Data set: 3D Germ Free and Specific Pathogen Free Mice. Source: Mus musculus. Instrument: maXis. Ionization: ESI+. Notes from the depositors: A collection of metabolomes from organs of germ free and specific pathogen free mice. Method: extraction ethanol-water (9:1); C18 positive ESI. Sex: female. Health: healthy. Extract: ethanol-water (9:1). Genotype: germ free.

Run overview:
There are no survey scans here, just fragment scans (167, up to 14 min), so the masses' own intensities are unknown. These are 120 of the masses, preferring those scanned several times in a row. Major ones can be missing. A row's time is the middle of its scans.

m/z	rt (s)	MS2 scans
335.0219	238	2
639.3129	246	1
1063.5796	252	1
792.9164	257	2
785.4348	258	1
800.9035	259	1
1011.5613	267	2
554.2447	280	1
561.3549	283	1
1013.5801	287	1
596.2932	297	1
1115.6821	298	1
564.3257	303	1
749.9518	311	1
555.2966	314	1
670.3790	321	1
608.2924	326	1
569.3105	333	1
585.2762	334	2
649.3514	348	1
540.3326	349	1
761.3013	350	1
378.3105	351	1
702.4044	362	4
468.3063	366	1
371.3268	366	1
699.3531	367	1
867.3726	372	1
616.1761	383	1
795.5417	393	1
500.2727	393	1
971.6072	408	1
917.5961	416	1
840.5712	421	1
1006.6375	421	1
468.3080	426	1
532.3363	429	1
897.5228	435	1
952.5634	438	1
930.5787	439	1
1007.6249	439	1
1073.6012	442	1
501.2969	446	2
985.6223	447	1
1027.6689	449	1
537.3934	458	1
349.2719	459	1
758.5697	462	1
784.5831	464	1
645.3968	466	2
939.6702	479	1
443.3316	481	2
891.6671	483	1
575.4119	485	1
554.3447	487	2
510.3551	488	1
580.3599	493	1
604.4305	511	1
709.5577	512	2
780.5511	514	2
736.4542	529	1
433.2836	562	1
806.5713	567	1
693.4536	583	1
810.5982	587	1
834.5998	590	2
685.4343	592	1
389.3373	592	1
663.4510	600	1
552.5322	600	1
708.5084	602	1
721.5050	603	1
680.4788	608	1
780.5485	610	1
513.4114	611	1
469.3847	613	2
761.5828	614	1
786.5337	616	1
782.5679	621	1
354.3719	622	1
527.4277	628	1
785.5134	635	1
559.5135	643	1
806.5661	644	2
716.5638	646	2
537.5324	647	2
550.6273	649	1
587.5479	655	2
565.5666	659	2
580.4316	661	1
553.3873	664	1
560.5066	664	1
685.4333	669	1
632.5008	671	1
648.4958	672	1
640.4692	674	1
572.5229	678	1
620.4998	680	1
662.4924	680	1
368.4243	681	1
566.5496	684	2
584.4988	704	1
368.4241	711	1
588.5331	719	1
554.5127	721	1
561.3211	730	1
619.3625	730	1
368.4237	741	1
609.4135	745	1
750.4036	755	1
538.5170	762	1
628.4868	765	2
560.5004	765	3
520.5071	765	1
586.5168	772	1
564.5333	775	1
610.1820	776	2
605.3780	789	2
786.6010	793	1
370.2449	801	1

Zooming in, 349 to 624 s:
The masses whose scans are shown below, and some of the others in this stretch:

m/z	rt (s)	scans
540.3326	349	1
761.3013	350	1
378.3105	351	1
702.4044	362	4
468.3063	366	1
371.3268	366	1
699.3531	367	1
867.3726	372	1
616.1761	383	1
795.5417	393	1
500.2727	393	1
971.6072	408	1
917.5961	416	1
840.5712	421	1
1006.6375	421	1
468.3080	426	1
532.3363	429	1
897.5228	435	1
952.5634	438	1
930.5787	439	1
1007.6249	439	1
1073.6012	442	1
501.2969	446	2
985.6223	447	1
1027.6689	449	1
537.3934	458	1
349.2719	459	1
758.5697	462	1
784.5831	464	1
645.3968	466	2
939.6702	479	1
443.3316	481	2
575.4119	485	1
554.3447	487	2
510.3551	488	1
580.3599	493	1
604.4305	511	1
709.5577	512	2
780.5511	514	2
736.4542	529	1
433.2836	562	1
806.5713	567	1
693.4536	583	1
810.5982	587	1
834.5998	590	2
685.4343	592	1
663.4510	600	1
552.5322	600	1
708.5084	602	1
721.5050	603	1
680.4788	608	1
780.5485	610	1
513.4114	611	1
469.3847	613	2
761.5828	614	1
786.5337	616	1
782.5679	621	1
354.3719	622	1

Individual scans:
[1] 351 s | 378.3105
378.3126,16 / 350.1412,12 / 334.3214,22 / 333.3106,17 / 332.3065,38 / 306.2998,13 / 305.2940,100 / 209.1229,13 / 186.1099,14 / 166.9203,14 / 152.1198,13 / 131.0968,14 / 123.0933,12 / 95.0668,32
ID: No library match. Formula: undetermined. Precursor loses CO2 to 334.3214, CH2O2 to 332.3065.

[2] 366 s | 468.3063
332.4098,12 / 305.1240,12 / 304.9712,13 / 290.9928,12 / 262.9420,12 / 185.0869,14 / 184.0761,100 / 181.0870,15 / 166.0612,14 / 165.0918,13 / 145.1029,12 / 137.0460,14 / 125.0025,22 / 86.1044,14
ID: Best ion formula, uncertain: C22H47NO7P+.

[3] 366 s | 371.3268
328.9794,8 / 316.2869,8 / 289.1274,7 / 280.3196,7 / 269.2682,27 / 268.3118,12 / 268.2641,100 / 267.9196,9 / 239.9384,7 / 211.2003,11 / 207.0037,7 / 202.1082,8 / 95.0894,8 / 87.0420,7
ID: Best ion formula, uncertain: C21H43N2O3+. Estimated probability 0.59.
Peak assignments: m/z 268.2641 C17H34NO+ loss of C4H9NO2

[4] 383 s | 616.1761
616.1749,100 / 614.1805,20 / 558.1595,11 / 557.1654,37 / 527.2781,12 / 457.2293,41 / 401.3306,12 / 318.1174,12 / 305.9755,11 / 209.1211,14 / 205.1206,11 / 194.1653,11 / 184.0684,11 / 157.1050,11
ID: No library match. Formula: undetermined.

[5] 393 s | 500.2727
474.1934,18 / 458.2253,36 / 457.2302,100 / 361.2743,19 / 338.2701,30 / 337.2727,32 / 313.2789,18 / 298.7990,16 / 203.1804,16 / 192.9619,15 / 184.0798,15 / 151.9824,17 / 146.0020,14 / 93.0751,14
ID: Composition C23H44NNaO7P+; not identified further. A better scan would help confirm this.

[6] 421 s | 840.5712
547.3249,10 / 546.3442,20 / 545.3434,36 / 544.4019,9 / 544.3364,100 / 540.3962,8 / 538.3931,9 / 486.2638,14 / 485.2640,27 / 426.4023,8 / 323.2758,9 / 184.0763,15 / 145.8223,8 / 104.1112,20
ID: Best ion formula, uncertain: C46H83NO10P+. Estimated probability 0.57.
Peak assignments: m/z 184.0763 C12H10NO+; m/z 485.2640 C25H42O7P+; m/z 486.2638 C24H41NO7P+; m/z 544.4019 C33H54NO5+; m/z 545.3434 C25H54O10P+; m/z 546.3442 C31H48NO7+

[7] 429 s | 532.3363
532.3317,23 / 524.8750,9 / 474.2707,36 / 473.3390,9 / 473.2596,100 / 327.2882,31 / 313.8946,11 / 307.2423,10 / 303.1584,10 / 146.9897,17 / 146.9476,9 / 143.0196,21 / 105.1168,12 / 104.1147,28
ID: Best ion formula, uncertain: C25H52NNaO7P+.

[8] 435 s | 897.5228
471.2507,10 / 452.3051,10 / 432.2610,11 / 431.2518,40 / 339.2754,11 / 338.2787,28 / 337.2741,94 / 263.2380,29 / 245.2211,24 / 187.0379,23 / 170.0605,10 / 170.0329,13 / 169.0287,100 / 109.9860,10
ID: Best ion formula, uncertain: C44H83O14P2+. Another ion of the same compound would help confirm this. Estimated probability 0.62.
Peak assignments: m/z 187.0379 C11H7O3+; m/z 263.2380 C18H31O+; m/z 337.2741 C21H37O3+

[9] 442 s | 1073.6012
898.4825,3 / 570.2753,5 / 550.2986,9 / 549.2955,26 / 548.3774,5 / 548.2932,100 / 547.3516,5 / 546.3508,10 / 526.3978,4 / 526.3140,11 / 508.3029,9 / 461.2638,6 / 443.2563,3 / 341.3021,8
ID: Best ion formula, uncertain: C48H96N2NaO18P2+. Much of the strong signal is not assigned to this ion.

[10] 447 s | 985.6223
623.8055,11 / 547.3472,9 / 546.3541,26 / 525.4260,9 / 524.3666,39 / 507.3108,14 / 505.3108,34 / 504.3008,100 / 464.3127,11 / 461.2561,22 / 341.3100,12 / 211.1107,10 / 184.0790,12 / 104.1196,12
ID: Best ion formula, uncertain: C46H96N2NaO14P2+. A better scan would help confirm this. Estimated probability 0.77.

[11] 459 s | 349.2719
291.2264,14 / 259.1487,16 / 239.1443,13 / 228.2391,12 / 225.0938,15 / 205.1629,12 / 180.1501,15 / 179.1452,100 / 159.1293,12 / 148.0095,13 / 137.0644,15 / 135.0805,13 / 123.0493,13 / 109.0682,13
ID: Composition C22H37O3+; not identified further. A better scan would help confirm this. Much of the strong signal is not assigned to this ion.

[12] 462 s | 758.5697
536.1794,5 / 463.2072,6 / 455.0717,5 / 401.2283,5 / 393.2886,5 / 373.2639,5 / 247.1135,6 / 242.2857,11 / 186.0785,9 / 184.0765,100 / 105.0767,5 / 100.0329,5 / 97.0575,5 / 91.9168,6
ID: C42H81NO8P+; most likely C42H80NO8P as [M+H]+. No structure assigned. Estimated probability 0.94. Class: Glycerophospholipids.
Peak assignments: m/z 184.0765 C12H10NO+; m/z 242.2857 C16H36N+

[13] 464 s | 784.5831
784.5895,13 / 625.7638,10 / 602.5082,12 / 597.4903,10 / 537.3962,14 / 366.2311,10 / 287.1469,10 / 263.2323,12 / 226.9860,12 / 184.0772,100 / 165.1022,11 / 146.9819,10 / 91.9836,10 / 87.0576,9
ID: Best ion formula, uncertain: C44H83NO8P+.

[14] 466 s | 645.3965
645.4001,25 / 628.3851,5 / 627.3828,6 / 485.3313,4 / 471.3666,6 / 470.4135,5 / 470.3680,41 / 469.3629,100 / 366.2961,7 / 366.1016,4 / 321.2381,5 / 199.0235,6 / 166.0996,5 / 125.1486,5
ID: C35H58NaO9+; most likely C35H58O9 as [M+Na]+. No structure assigned. Estimated probability 0.78.
Peak assignments: m/z 199.0235 C8H7O6+; m/z 321.2381 C18H34NaO3+; m/z 469.3629 C29H50NaO3+ loss of C6H8O6; m/z 627.3828 C35H56NaO8+ loss of H2O; m/z 645.4001 C35H58NaO9+ (precursor)

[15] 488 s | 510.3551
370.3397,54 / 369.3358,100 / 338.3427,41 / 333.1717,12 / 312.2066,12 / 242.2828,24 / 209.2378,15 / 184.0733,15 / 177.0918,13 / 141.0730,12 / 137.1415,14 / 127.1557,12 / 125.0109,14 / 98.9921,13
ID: Composition C25H53NO7P+; not identified further.

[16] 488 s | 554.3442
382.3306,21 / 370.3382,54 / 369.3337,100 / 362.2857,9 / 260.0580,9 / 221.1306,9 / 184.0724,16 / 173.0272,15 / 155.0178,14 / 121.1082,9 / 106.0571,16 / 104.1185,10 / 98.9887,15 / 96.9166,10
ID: Best ion formula, uncertain: C26H53NO9P+.

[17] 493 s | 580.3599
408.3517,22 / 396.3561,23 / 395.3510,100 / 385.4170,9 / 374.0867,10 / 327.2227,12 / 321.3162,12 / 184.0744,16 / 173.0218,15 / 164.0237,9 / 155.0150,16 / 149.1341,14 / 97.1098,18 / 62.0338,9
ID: Tentatively the lipid LPS 22:1 (C28H54NO9P, [M+H]+). Estimated probability 0.57.
Peak assignments: m/z 173.0218 C3H10O6P+; m/z 184.0744 C5H15NO4P+; m/z 321.3162 C22H41O+; m/z 395.3510 C25H47O3+ loss of C3H8NO6P

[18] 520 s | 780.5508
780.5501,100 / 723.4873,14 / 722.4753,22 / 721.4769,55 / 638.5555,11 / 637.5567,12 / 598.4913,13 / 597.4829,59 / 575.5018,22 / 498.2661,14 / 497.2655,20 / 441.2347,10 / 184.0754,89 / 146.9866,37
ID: Best ion formula, uncertain: C42H80NNaO8P+. Estimated probability 0.62. Class: Glycerophospholipids.
Peak assignments: m/z 184.0754 C12H10NO+; m/z 497.2655 C24H43NaO7P+; m/z 598.4913 C33H70NNaO4P+ loss of C9H10O4; m/z 721.4769 C39H71NaO8P+ loss of C3H9N; m/z 722.4753 C38H70NNaO8P+ loss of C4H10; m/z 780.5501 C42H80NNaO8P+ (precursor)

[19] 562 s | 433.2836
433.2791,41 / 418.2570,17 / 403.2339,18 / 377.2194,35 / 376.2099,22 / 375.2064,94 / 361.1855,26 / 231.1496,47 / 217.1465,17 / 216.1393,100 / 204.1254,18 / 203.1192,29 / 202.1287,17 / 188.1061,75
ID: Best ion formula, uncertain: C28H37N2O2+. Estimated probability 0.64.
Peak assignments: m/z 188.1061 C12H14NO+; m/z 204.1254 C12H16N2O+•; m/z 216.1393 C14H18NO+; m/z 217.1465 C14H19NO+•; m/z 231.1496 C14H19N2O+; m/z 375.2064 C24H27N2O2+ loss of C4H10
Chance of each structure for C28H36N2O2 [M+H]+: CCOc1ccc2c(c1)C(C)=CC(C)(C)N2c1cc(OCC)cc2c1NC(C)(C)C=C2C: 38%; not listed: 62%

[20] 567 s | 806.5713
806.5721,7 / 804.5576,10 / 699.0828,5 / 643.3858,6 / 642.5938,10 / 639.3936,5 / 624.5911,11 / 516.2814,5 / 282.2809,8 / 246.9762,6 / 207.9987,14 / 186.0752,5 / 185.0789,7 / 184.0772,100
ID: Best ion formula, uncertain: C46H81NO8P+.

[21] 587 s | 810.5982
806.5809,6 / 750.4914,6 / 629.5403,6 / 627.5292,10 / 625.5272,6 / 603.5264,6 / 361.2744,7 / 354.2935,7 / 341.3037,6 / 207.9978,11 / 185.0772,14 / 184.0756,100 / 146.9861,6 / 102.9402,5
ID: Likely the lipid PC 38:4 (C46H84NO8P, [M+H]+). Estimated probability 0.81.
Peak assignments: m/z 184.0756 C12H10NO+; m/z 341.3037 C21H41O3+; m/z 361.2744 C23H37O3+

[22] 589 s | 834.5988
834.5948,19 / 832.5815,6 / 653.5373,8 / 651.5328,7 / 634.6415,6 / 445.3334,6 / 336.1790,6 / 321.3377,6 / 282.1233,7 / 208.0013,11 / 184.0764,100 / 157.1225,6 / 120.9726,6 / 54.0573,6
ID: C48H85NO8P+; most likely C48H84NO8P as [M+H]+. No structure assigned. Estimated probability 0.82. Class: Glycerophospholipids.
Peak assignments: m/z 157.1225 C9H17O2+; m/z 184.0764 C12H10NO+; m/z 208.0013 C5H7NO6P+; m/z 336.1790 C18H26NO5+; m/z 834.5948 C48H85NO8P+ (precursor)

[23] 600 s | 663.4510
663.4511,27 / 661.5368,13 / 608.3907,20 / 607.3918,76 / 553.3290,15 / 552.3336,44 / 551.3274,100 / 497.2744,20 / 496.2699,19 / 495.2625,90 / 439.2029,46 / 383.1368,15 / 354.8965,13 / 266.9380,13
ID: [M+H]+ of C42H63O4P; probably Tris(2,4-di-tert-butylphenyl)phosphate, CC(C)(C)c1ccc(OP(=O)(Oc2ccc(C(C)(C)C)cc2C(C)(C)C)Oc2ccc(C(C)(C)C)cc2C(C)(C)C)c(C(C)(C)C)c1 or a near isomer.

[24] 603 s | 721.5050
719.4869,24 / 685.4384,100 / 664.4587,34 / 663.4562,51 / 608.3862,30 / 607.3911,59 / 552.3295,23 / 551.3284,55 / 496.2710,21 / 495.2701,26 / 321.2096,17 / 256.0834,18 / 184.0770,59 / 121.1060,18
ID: Best ion formula, uncertain: C44H70N2O4P+. Another ion of the same compound would help confirm this.

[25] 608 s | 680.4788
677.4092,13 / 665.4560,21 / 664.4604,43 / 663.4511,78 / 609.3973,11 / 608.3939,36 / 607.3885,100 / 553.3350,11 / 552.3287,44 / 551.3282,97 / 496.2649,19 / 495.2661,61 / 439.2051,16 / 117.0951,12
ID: Likely Tris(2,4-di-tert-butylphenyl)phosphate, CC(C)(C)c1ccc(OP(=O)(Oc2ccc(C(C)(C)C)cc2C(C)(C)C)Oc2ccc(C(C)(C)C)cc2C(C)(C)C)c(C(C)(C)C)c1 (C42H63O4P, [M+NH4]+). Estimated probability 0.83. Class: Organic phosphoric acids and derivatives.
Peak assignments: m/z 439.2051 C26H32O4P+; m/z 495.2661 C30H40O4P+ loss of C12H27N; m/z 551.3282 C34H48O4P+ loss of C8H19N; m/z 607.3885 C38H56O4P+ loss of C4H11N; m/z 663.4511 C42H64O4P+ loss of NH3; m/z 664.4604 C42H65O4P+•
Chance of each structure for C42H63O4P [M+NH4]+: Tris(2,4-di-tert-butylphenyl)phosphate, CC(C)(C)c1ccc(OP(=O)(Oc2ccc(C(C)(C)C)cc2C(C)(C)C)Oc2ccc(C(C)(C)C)cc2C(C)(C)C)c(C(C)(C)C)c1: 83%; not listed: 17%

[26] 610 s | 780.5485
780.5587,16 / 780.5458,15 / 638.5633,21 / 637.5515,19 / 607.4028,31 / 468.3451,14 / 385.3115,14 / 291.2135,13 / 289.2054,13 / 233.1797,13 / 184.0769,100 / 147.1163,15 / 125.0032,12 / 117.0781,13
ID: Best ion formula, uncertain: C44H79NO8P+. A better scan would help confirm this.

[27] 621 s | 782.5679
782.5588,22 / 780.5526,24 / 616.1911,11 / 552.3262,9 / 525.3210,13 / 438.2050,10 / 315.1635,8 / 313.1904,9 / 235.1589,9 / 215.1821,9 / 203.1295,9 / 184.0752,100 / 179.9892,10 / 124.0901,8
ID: Likely the lipid PC 36:4 (C44H80NO8P, [M+H]+). Estimated probability 0.74.
Peak assignments: m/z 184.0752 C12H10NO+; m/z 525.3210 C28H48NO6P+•

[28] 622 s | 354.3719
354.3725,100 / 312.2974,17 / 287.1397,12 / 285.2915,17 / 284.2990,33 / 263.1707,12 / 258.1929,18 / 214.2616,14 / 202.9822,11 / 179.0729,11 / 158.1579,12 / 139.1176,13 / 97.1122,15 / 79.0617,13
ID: Best ion formula, uncertain: C23H48NO+. A better scan would help confirm this. Much of the strong signal is not assigned to this ion.

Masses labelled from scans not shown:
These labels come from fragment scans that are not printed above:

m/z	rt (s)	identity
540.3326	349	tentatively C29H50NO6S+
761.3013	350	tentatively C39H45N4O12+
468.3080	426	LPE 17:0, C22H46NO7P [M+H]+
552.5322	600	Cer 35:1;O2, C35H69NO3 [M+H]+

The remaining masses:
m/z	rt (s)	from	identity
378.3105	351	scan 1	unknown
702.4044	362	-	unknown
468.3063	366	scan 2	tentatively C22H47NO7P+
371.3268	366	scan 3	tentatively C21H43N2O3+
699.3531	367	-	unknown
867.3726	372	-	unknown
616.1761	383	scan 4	unknown
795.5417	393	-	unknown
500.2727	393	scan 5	probably C23H44NNaO7P+
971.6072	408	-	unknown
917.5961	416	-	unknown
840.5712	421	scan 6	tentatively C46H83NO10P+
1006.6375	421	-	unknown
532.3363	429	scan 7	tentatively C25H52NNaO7P+
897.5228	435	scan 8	tentatively C44H83O14P2+
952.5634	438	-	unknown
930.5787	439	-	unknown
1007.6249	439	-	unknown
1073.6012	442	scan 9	tentatively C48H96N2NaO18P2+ (the spectrum may be mixed)
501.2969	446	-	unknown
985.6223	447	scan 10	tentatively C46H96N2NaO14P2+
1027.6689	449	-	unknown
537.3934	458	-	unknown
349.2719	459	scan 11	probably C22H37O3+ (the spectrum may be mixed)
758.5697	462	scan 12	probably C42H80NO8P [M+H]+
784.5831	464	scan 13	tentatively C44H83NO8P+
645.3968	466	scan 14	probably C35H58O9 [M+Na]+
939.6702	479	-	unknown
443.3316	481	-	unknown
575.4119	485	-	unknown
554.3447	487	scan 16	tentatively C26H53NO9P+
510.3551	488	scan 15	probably C25H53NO7P+
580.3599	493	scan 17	tentatively LPS 22:1, C28H54NO9P [M+H]+
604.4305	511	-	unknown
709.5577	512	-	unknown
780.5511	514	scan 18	tentatively C42H80NNaO8P+
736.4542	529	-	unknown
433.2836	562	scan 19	tentatively C28H37N2O2+
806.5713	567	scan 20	tentatively C46H81NO8P+
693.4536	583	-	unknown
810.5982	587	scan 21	likely PC 38:4, C46H84NO8P [M+H]+
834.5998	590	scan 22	probably C48H84NO8P [M+H]+
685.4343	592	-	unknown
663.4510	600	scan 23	likely Tris(2,4-di-tert-butylphenyl)phosphate or an isomer, C42H63O4P [M+H]+, usually a lab contaminant
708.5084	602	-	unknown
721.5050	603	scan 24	tentatively C44H70N2O4P+
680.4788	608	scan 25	likely Tris(2,4-di-tert-butylphenyl)phosphate, C42H63O4P [M+NH4]+, usually a lab contaminant
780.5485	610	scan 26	tentatively C44H79NO8P+
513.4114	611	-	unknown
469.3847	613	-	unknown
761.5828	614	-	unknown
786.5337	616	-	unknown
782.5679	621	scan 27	likely PC 36:4, C44H80NO8P [M+H]+
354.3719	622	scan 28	tentatively C23H48NO+ (the spectrum may be mixed)